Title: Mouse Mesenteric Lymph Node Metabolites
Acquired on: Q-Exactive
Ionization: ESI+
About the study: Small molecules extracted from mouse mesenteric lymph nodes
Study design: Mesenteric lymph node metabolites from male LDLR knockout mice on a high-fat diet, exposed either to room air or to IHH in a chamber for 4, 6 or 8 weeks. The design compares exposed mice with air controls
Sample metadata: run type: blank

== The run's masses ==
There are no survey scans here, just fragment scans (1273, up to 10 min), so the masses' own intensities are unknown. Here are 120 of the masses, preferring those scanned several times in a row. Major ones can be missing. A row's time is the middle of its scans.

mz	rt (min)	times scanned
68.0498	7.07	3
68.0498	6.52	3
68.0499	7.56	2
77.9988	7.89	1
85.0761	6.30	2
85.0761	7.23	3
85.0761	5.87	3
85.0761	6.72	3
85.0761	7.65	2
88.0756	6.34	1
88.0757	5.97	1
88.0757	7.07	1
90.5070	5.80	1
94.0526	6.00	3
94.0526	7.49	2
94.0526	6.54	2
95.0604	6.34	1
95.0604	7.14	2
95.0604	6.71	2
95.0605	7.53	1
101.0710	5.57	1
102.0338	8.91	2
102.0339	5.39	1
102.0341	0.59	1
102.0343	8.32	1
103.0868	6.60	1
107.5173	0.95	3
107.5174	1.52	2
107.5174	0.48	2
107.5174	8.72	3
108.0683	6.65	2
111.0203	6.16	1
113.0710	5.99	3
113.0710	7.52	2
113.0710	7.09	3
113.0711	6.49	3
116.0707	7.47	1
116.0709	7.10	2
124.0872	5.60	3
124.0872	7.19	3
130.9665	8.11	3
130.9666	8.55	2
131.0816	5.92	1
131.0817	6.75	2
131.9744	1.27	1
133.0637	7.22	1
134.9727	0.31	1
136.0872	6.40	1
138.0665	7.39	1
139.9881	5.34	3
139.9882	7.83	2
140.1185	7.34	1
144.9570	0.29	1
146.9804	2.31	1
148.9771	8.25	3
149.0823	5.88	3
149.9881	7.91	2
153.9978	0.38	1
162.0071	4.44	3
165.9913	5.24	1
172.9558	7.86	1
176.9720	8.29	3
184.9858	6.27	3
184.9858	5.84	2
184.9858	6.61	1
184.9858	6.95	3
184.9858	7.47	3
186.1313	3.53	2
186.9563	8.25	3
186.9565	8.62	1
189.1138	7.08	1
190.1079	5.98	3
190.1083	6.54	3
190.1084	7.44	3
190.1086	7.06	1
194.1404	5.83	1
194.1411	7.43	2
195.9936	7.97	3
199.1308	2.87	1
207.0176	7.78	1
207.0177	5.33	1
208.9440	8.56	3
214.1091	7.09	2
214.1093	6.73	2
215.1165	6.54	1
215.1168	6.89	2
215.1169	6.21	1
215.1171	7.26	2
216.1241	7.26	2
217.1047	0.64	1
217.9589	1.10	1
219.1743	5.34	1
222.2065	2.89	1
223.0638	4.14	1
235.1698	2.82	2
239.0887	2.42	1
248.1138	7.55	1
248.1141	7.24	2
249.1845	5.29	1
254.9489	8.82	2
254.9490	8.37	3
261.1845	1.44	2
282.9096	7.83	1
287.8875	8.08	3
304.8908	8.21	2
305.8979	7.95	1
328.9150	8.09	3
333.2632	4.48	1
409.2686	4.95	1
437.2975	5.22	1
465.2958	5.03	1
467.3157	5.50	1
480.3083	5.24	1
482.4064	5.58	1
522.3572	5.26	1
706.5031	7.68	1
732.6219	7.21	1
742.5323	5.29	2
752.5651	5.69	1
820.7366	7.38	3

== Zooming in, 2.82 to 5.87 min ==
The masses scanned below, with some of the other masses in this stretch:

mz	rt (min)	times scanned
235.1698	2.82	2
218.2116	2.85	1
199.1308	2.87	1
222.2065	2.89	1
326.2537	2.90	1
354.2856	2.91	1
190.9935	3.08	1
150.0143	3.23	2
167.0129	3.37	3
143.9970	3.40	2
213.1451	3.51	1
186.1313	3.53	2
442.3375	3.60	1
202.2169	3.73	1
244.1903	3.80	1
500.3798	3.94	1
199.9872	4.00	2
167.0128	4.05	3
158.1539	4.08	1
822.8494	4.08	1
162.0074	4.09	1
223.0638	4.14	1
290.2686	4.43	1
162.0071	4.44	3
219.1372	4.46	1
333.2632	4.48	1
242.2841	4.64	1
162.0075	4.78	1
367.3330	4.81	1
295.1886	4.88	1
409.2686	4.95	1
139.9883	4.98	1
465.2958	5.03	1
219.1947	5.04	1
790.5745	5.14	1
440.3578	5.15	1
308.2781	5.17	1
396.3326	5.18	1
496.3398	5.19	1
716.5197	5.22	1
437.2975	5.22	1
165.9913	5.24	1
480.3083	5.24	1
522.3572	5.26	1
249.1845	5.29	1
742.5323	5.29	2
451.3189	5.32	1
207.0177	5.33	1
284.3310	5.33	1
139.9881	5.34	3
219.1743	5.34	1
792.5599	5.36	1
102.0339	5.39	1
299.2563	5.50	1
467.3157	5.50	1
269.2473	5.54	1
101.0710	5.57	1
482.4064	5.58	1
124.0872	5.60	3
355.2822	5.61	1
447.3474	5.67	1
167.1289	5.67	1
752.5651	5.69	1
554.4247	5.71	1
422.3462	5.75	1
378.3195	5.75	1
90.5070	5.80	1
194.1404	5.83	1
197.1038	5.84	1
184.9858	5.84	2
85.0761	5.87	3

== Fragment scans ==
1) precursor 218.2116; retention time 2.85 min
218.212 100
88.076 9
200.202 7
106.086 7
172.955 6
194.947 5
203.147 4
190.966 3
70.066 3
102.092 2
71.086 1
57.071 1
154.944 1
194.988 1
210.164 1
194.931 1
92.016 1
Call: Composition C12H28NO2+; not identified further.
Annotated peaks:
- m/z 57.071 C4H9+
- m/z 71.086 C5H11+
- m/z 200.202 C12H26NO+ (H2O lost)
- m/z 218.212 C12H28NO2+ (precursor)

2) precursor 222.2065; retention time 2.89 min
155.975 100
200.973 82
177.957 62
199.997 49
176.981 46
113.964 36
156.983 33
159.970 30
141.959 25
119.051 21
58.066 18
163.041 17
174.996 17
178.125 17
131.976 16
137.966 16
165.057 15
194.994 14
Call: Unknown.

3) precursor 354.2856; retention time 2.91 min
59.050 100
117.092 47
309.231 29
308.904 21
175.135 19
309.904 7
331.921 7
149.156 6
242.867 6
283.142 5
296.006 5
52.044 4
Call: C17H40NO6+; most likely C17H36O6 as [M+NH4]+. No structure assigned. Class: Organooxygen compounds.
Annotated peaks:
- m/z 59.050 C3H7O+
- m/z 117.092 C6H13O2+
- m/z 175.135 C9H19O3+
- m/z 309.231 C15H33O6+ (C2H7N lost)
Ranked candidates for C17H36O6 [M+NH4]+:
- CCOCC(C)OCC(C)OCC(C)OCC(C)OCC(C)O 0.46
- CCOC(C)COC(C)COC(C)COC(C)COC(C)CO 0.29
- none of these 0.25

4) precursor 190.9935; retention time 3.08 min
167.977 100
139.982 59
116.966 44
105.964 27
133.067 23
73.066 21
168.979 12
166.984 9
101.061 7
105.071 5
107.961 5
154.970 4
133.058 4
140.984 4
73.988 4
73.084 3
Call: Reads as inorganic or metal-containing ion.

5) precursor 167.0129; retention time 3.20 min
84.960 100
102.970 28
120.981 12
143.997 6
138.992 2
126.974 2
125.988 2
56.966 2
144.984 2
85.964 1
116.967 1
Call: Reads as inorganic or metal-containing ion.

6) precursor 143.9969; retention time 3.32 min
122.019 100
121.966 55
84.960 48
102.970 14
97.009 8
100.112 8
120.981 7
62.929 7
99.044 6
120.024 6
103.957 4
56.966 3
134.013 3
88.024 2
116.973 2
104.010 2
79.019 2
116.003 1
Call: Reads as inorganic or metal-containing ion.

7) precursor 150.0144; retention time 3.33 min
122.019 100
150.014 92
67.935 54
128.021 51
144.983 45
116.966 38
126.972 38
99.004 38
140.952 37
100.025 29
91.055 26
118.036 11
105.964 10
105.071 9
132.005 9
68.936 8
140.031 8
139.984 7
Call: Precursor loses CO to 122.019.

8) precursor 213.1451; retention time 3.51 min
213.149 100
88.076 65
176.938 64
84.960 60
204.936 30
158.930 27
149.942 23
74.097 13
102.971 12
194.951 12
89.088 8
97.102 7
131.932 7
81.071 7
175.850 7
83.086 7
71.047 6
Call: Composition C10H22NaO3+; not identified further. This ion alone may not settle the call. Much of the strong signal is not assigned to this ion.

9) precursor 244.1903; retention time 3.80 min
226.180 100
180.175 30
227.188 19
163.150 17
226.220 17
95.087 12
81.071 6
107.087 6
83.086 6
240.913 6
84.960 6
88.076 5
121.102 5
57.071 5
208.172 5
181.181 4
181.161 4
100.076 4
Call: C13H26NO3+; most likely C13H25NO3 as [M+H]+. No structure assigned. Class: Fatty Acyls.
Annotated peaks:
- m/z 57.071 C4H9+
- m/z 81.071 C6H9+
- m/z 83.086 C6H11+
- m/z 88.076 C4H10NO+
- m/z 95.087 C7H11+
- m/z 107.087 C8H11+
- m/z 121.102 C9H13+
- m/z 163.150 C12H19+
- m/z 180.175 C12H22N+ (CH2O2 + H2O lost)
- m/z 208.172 C13H22NO+ (2 H2O lost)
- m/z 226.180 C13H24NO2+ (H2O lost)
Ranked candidates for C13H25NO3 [M+H]+:
- 13-amino-13-oxotridecanoic acid, NC(=O)CCCCCCCCCCCC(=O)O (in silico) 0.21
- none of these 0.79

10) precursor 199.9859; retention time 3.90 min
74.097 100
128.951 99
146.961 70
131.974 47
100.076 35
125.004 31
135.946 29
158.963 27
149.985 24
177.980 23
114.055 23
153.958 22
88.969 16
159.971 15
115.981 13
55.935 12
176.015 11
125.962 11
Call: Reads as inorganic or metal-containing ion.

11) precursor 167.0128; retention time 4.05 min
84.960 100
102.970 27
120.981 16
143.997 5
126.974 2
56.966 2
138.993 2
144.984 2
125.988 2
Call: Reads as inorganic or metal-containing ion.

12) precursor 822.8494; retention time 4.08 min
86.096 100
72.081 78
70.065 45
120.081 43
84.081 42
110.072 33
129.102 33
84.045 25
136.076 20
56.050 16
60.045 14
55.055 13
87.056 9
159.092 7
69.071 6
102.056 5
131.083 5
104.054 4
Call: By mass alone: 102.056 C4H8NO2+, 87.056 C3H7N2O+, 86.096 C5H12N+, 84.081 C5H10N+, 84.045 C4H6NO+, 72.081 C4H10N+, 70.065 C4H8N+, 69.071 C5H9+, 60.045 C2H6NO+, 56.050 C3H6N+, 55.055 C4H7+.

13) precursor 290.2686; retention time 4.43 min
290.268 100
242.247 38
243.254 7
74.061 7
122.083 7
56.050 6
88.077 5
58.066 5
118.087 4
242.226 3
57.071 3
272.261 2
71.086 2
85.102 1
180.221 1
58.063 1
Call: C16H36NO3+; most likely C16H35NO3 as [M+H]+. No structure assigned. Class: Organonitrogen compounds.
Annotated peaks:
- m/z 56.050 C3H6N+
- m/z 57.071 C4H9+
- m/z 58.066 C3H8N+
- m/z 71.086 C5H11+
- m/z 74.061 C3H8NO+
- m/z 88.077 C4H10NO+
- m/z 118.087 C5H12NO2+
- m/z 122.083 C4H12NO3+
- m/z 242.247 C15H32NO+ (CH4O2 lost)
- m/z 272.261 C16H34NO2+ (H2O lost)
- m/z 290.268 C16H36NO3+ (precursor)
Ranked candidates for C16H35NO3 [M+H]+:
- N,N-bis(2-hydroxyethyl)dodecan-1-amine oxide, CCCCCCCCCCCC[N+]([O-])(CCO)CCO 0.49
- none of these 0.51

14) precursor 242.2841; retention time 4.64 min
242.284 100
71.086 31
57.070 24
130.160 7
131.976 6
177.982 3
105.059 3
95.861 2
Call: Composition C16H36N+; not identified further.
Annotated peaks:
- m/z 57.070 C4H9+
- m/z 71.086 C5H11+
- m/z 130.160 C8H20N+
- m/z 242.284 C16H36N+ (precursor)

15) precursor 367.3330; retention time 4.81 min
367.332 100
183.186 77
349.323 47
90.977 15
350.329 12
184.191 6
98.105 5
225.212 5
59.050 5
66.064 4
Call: Tentatively 1,13-diazacyclotetracosane-2,14-dione, O=C1CCCCCCCCCCNC(=O)CCCCCCCCCCN1 (C22H42N2O2, [M+H]+).
Annotated peaks:
- m/z 59.050 C3H7O+
- m/z 183.186 C11H23N2+
- m/z 349.323 C22H41N2O+ (H2O lost)
- m/z 367.332 C22H43N2O2+ (precursor)
Ranked candidates for C22H42N2O2 [M+H]+:
- 1,13-diazacyclotetracosane-2,14-dione, O=C1CCCCCCCCCCNC(=O)CCCCCCCCCCN1 0.55
- none of these 0.45

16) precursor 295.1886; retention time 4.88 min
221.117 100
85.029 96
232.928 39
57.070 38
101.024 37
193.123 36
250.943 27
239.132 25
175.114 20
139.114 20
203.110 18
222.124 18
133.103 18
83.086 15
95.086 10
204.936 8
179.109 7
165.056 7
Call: Composition C17H27O4+; not identified further.
Annotated peaks:
- m/z 57.070 C4H9+
- m/z 83.086 C6H11+
- m/z 85.029 C4H5O2+
- m/z 95.086 C7H11+
- m/z 101.024 C4H5O3+
- m/z 133.103 C10H13+
- m/z 139.114 C9H15O+
- m/z 165.056 C9H9O3+
- m/z 175.114 C12H15O+
- m/z 179.109 C11H15O2+
- m/z 193.123 C12H17O2+
- m/z 221.117 C13H17O3+ (C4H10O lost)

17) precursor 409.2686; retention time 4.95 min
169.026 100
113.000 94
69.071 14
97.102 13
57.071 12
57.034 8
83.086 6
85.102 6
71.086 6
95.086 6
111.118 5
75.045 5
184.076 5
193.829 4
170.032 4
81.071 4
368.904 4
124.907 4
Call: C20H42O6P+; most likely C20H41O6P as [M+H]+. No structure assigned.
Annotated peaks:
- m/z 57.034 C3H5O+
- m/z 57.071 C4H9+
- m/z 69.071 C5H9+
- m/z 71.086 C5H11+
- m/z 75.045 C3H7O2+
- m/z 83.086 C6H11+
- m/z 85.102 C6H13+
- m/z 95.086 C7H11+
- m/z 97.102 C7H13+
- m/z 111.118 C8H15+
- m/z 113.000 CH6O4P+
- m/z 169.026 C4H10O5P+
Ranked candidates for C20H41O6P [M+H]+:
- CCCCCCCCCCCCCCCC1OCC(COP(=O)(O)OC)O1 (in silico) 0.19
- none of these 0.81

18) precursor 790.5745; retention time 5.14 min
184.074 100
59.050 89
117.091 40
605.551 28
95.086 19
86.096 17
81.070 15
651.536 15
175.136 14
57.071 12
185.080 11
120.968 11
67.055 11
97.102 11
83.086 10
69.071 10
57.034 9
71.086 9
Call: ether phosphatidylcholine; PC O-38:7; C46H80NO7P; [M+H]+. Only the total of carbons and double bonds is known.
Annotated peaks:
- m/z 57.034 C3H5O+
- m/z 57.071 C4H9+
- m/z 59.050 C3H7O+
- m/z 67.055 C5H7+
- m/z 69.071 C5H9+
- m/z 71.086 C5H11+
- m/z 81.070 C6H9+
- m/z 83.086 C6H11+
- m/z 86.096 C5H12N+
- m/z 95.086 C7H11+
- m/z 97.102 C7H13+
- m/z 117.091 C6H13O2+
- m/z 120.968 C2H2O4P+
- m/z 184.074 C5H15NO4P+
- m/z 605.551 C39H73O4+

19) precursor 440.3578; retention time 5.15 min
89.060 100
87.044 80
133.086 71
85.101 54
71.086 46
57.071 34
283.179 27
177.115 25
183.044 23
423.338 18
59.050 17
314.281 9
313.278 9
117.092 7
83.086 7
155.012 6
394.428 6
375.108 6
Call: Composition C22H50NO7+; not identified further. Class: Organooxygen compounds.
Annotated peaks:
- m/z 57.071 C4H9+
- m/z 59.050 C3H7O+
- m/z 71.086 C5H11+
- m/z 83.086 C6H11+
- m/z 85.101 C6H13+
- m/z 87.044 C4H7O2+
- m/z 89.060 C4H9O2+
- m/z 117.092 C6H13O2+
- m/z 133.086 C6H13O3+

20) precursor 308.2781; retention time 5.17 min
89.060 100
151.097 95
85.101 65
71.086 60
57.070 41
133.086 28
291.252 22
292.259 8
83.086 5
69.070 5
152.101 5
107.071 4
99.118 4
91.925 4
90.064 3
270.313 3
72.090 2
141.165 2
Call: C16H38NO4+; most likely C16H34O4 as [M+NH4]+. No structure assigned.
Annotated peaks:
- m/z 57.070 C4H9+
- m/z 69.070 C5H9+
- m/z 71.086 C5H11+
- m/z 83.086 C6H11+
- m/z 85.101 C6H13+
- m/z 107.071 C4H11O3+
- m/z 151.097 C6H15O4+
- m/z 291.252 C16H35O4+ (NH3 lost)
Ranked candidates for C16H34O4 [M+NH4]+:
- 2-[2-(2-decoxyethoxy)ethoxy]ethanol, CCCCCCCCCCOCCOCCOCCO 0.49
- 2-[2-[2-(8-methylnonoxy)ethoxy]ethoxy]ethanol, CC(C)CCCCCCCOCCOCCOCCO 0.14
- 2-[2-[2-(3-methylnonoxy)ethoxy]ethoxy]ethanol, CCCCCCC(C)CCOCCOCCOCCO 0.06
- 2-[2-[2-(7-methylnonoxy)ethoxy]ethoxy]ethanol, CCC(C)CCCCCCOCCOCCOCCO 0.04
- none of these 0.27

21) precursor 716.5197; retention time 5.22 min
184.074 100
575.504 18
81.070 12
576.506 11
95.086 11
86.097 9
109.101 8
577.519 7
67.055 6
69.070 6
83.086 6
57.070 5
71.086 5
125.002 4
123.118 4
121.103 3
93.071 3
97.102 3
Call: Composition C39H75NO8P+; not identified further. Class: Glycerophospholipids.
Annotated peaks:
- m/z 57.070 C4H9+
- m/z 67.055 C5H7+
- m/z 69.070 C5H9+
- m/z 71.086 C5H11+
- m/z 81.070 C6H9+
- m/z 83.086 C6H11+
- m/z 86.097 C5H12N+
- m/z 95.086 C7H11+
- m/z 109.101 C8H13+
- m/z 125.002 C2H6O4P+
- m/z 184.074 C5H15NO4P+
- m/z 575.504 C37H67O4+
- m/z 577.519 C37H69O4+

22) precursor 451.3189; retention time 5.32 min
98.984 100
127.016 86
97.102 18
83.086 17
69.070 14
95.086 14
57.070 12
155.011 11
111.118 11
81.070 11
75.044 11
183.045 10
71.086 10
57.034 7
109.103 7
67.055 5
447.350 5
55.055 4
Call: C23H48O6P+; most likely C23H47O6P as [M+H]+. No structure assigned.
Annotated peaks:
- m/z 57.034 C3H5O+
- m/z 57.070 C4H9+
- m/z 67.055 C5H7+
- m/z 69.070 C5H9+
- m/z 71.086 C5H11+
- m/z 75.044 C3H7O2+
- m/z 81.070 C6H9+
- m/z 83.086 C6H11+
- m/z 95.086 C7H11+
- m/z 97.102 C7H13+
- m/z 98.984 H4O4P+
- m/z 109.103 C8H13+
- m/z 111.118 C8H15+
- m/z 127.016 C2H8O4P+
Ranked candidates for C23H47O6P [M+H]+:
- CCCCCCCCC=CCCCCCCCCOCC(O)COP(=O)(O)OCC (in silico) 0.13
- none of these 0.87

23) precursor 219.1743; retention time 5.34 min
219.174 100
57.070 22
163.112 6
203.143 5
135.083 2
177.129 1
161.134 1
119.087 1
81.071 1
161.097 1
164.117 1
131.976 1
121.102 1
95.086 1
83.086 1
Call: C15H23O+; most likely C15H22O as [M+H]+. No structure assigned.
Annotated peaks:
- m/z 57.070 C4H9+
- m/z 81.071 C6H9+
- m/z 119.087 C9H11+
- m/z 161.134 C12H17+ (C3H6O lost)
- m/z 163.112 C11H15O+ (C4H8 lost)
- m/z 177.129 C12H17O+ (C3H6 lost)
- m/z 203.143 C14H19O+ (CH4 lost)
- m/z 219.174 C15H23O+ (precursor)
Ranked candidates:
- 3,5-Di-tert-butylbenzaldehyde, CC(C)(C)c1cc(C=O)cc(C(C)(C)C)c1 as [M+H]+ 0.35
- 3,5-Di-tert-butyl-4-hydroxybenzyl alcohol, CC(C)(C)c1cc(CO)cc(C(C)(C)C)c1O as [M+H-H2O]+ 0.08
- none of these 0.57

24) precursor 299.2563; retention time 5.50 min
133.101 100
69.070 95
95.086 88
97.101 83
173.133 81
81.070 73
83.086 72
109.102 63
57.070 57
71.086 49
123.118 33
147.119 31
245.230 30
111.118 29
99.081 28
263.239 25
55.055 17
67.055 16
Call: Composition C18H35O3+; not identified further.
Annotated peaks:
- m/z 55.055 C4H7+
- m/z 57.070 C4H9+
- m/z 67.055 C5H7+
- m/z 69.070 C5H9+
- m/z 71.086 C5H11+
- m/z 81.070 C6H9+
- m/z 83.086 C6H11+
- m/z 95.086 C7H11+
- m/z 97.101 C7H13+
- m/z 99.081 C6H11O+
- m/z 109.102 C8H13+
- m/z 111.118 C8H15+
- m/z 123.118 C9H15+
- m/z 133.101 C10H13+
- m/z 147.119 C11H15+
- m/z 263.239 C18H31O+ (2 H2O lost)

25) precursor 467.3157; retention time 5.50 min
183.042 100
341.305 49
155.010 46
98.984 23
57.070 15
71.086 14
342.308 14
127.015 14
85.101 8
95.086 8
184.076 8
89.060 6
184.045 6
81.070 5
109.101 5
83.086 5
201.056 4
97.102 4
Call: C23H48O7P+; most likely C23H47O7P as [M+H]+. No structure assigned.
Annotated peaks:
- m/z 57.070 C4H9+
- m/z 71.086 C5H11+
- m/z 81.070 C6H9+
- m/z 83.086 C6H11+
- m/z 85.101 C6H13+
- m/z 89.060 C4H9O2+
- m/z 95.086 C7H11+
- m/z 98.984 H4O4P+
- m/z 109.101 C8H13+
- m/z 127.015 C2H8O4P+
- m/z 155.010 C3H8O5P+
- m/z 183.042 C5H12O5P+
- m/z 341.305 C21H41O3+
Ranked candidates for C23H47O7P [M+H]+:
- CCCCCCCCCCCCCCCCCC(=O)OCC(O)COP(=O)(O)OCC (in silico) 0.14
- CCCCCCCCCCCCCCCCCC(=O)OCC(O)COP(=O)(OC)OC (in silico) 0.08
- none of these 0.78

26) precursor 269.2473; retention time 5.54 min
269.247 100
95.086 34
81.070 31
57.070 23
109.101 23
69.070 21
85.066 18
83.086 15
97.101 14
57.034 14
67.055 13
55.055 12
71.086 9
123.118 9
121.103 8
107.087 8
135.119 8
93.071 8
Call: Composition C17H33O2+; not identified further.
Annotated peaks:
- m/z 55.055 C4H7+
- m/z 57.034 C3H5O+
- m/z 57.070 C4H9+
- m/z 67.055 C5H7+
- m/z 69.070 C5H9+
- m/z 71.086 C5H11+
- m/z 81.070 C6H9+
- m/z 83.086 C6H11+
- m/z 85.066 C5H9O+
- m/z 93.071 C7H9+
- m/z 95.086 C7H11+
- m/z 97.101 C7H13+
- m/z 107.087 C8H11+
- m/z 109.101 C8H13+
- m/z 121.103 C9H13+
- m/z 123.118 C9H15+
- m/z 135.119 C10H15+
- m/z 269.247 C17H33O2+ (precursor)

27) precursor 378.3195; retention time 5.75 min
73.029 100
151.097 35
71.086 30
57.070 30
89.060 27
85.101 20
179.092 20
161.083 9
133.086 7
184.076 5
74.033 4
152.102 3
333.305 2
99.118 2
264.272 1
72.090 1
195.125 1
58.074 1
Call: C20H44NO5+; most likely C20H40O5 as [M+NH4]+. No structure assigned.
Annotated peaks:
- m/z 57.070 C4H9+
- m/z 71.086 C5H11+
- m/z 73.029 C3H5O2+
- m/z 85.101 C6H13+
- m/z 151.097 C6H15O4+
- m/z 179.092 C7H15O5+
Ranked candidates for C20H40O5 [M+NH4]+:
- CCCCCCCCCCCCCOCCOCCOCCOC=O (in silico) 0.17
- none of these 0.83

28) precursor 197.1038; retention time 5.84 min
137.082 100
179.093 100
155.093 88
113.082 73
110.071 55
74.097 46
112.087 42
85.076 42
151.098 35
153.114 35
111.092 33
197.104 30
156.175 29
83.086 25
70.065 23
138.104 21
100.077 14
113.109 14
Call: C8H13N4O2+; most likely C8H12N4O2 as [M+H]+. No structure assigned.
Annotated peaks:
- m/z 70.065 C4H8N+
- m/z 83.086 C6H11+
- m/z 85.076 C4H9N2+
- m/z 100.077 C5H10NO+ (C3H3N3O lost)
- m/z 110.071 C5H8N3+ (C3H5NO2 lost)
- m/z 111.092 C6H11N2+ (C2H2N2O2 lost)
- m/z 112.087 C5H10N3+ (C3H3NO2 lost)
- m/z 113.082 C4H9N4+ (C4H4O2 lost)
- m/z 113.109 C6H13N2+ (C2N2O2 lost)
- m/z 137.082 C6H9N4+ (C2H4O2 lost)
- m/z 138.104 C7H12N3+ (CHNO2 lost)
- m/z 151.098 C7H11N4+ (CH2O2 lost)
- m/z 153.114 C7H13N4+ (CO2 lost)
- m/z 155.093 C6H11N4O+ (C2H2O lost)
- m/z 179.093 C8H11N4O+ (H2O lost)
- m/z 197.104 C8H13N4O2+ (precursor)

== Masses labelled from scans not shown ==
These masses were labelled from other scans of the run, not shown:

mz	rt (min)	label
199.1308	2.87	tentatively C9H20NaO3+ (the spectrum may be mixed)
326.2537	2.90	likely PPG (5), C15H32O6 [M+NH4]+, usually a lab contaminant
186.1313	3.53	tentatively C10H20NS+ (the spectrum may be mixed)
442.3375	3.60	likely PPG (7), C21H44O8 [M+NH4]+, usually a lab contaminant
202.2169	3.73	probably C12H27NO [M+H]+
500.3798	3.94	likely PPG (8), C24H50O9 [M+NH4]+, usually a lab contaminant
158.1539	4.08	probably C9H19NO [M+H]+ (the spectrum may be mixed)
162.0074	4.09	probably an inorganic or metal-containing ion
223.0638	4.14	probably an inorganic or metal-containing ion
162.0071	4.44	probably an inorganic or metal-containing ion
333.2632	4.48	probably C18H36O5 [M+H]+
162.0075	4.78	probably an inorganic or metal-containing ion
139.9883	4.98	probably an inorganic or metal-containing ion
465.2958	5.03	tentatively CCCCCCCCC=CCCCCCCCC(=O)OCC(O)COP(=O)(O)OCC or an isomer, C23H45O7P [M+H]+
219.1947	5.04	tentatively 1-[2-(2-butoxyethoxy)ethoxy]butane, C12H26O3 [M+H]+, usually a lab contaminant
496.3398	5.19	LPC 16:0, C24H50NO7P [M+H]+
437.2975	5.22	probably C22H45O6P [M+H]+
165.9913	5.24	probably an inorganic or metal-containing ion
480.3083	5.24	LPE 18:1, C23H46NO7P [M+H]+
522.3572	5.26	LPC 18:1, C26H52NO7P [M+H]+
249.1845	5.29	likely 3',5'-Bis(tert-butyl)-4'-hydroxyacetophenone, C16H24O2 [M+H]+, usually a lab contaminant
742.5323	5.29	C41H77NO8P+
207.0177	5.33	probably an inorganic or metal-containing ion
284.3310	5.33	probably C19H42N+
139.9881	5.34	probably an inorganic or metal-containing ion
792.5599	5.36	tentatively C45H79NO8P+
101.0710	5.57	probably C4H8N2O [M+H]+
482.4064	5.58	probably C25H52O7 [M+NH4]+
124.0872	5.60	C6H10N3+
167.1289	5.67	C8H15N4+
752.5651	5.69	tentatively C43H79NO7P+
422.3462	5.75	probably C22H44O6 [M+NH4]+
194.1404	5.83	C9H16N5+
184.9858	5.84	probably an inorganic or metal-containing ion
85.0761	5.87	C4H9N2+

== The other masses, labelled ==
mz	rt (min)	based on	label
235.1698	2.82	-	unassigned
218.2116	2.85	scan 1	C12H28NO2+
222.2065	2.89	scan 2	unassigned
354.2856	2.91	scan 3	probably C17H36O6 [M+NH4]+
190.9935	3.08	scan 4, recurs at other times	probably an inorganic or metal-containing ion (perhaps background, or a peak's tail)
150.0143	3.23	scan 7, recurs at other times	unassigned (perhaps background, or a peak's tail)
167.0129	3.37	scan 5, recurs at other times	probably an inorganic or metal-containing ion (perhaps background, or a peak's tail)
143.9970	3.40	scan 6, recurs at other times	probably an inorganic or metal-containing ion (perhaps background, or a peak's tail)
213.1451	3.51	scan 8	probably C10H22NaO3+ (the spectrum may be mixed)
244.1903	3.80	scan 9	probably C13H25NO3 [M+H]+
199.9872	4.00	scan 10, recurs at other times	probably an inorganic or metal-containing ion (perhaps background, or a peak's tail)
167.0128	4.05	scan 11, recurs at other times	probably an inorganic or metal-containing ion (perhaps background, or a peak's tail)
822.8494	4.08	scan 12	unassigned
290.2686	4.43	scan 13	probably C16H35NO3 [M+H]+
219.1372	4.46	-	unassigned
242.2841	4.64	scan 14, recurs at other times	C16H36N+ (perhaps background, or a peak's tail)
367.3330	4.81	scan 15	tentatively 1,13-diazacyclotetracosane-2,14-dione, C22H42N2O2 [M+H]+, usually a lab contaminant
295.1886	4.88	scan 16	C17H27O4+
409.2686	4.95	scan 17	probably C20H41O6P [M+H]+
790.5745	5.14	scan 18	PC O-38:7, C46H80NO7P [M+H]+
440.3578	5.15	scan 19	C22H50NO7+
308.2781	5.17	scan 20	probably C16H34O4 [M+NH4]+
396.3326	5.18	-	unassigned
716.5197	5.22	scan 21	C39H75NO8P+
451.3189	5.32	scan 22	probably C23H47O6P [M+H]+
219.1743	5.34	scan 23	probably C15H22O [M+H]+
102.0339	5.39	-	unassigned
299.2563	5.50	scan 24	C18H35O3+
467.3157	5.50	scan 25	probably C23H47O7P [M+H]+
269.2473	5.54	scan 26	C17H33O2+
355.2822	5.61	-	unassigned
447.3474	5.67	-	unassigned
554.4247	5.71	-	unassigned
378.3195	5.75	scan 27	probably C20H40O5 [M+NH4]+
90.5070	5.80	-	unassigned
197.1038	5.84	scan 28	probably C8H12N4O2 [M+H]+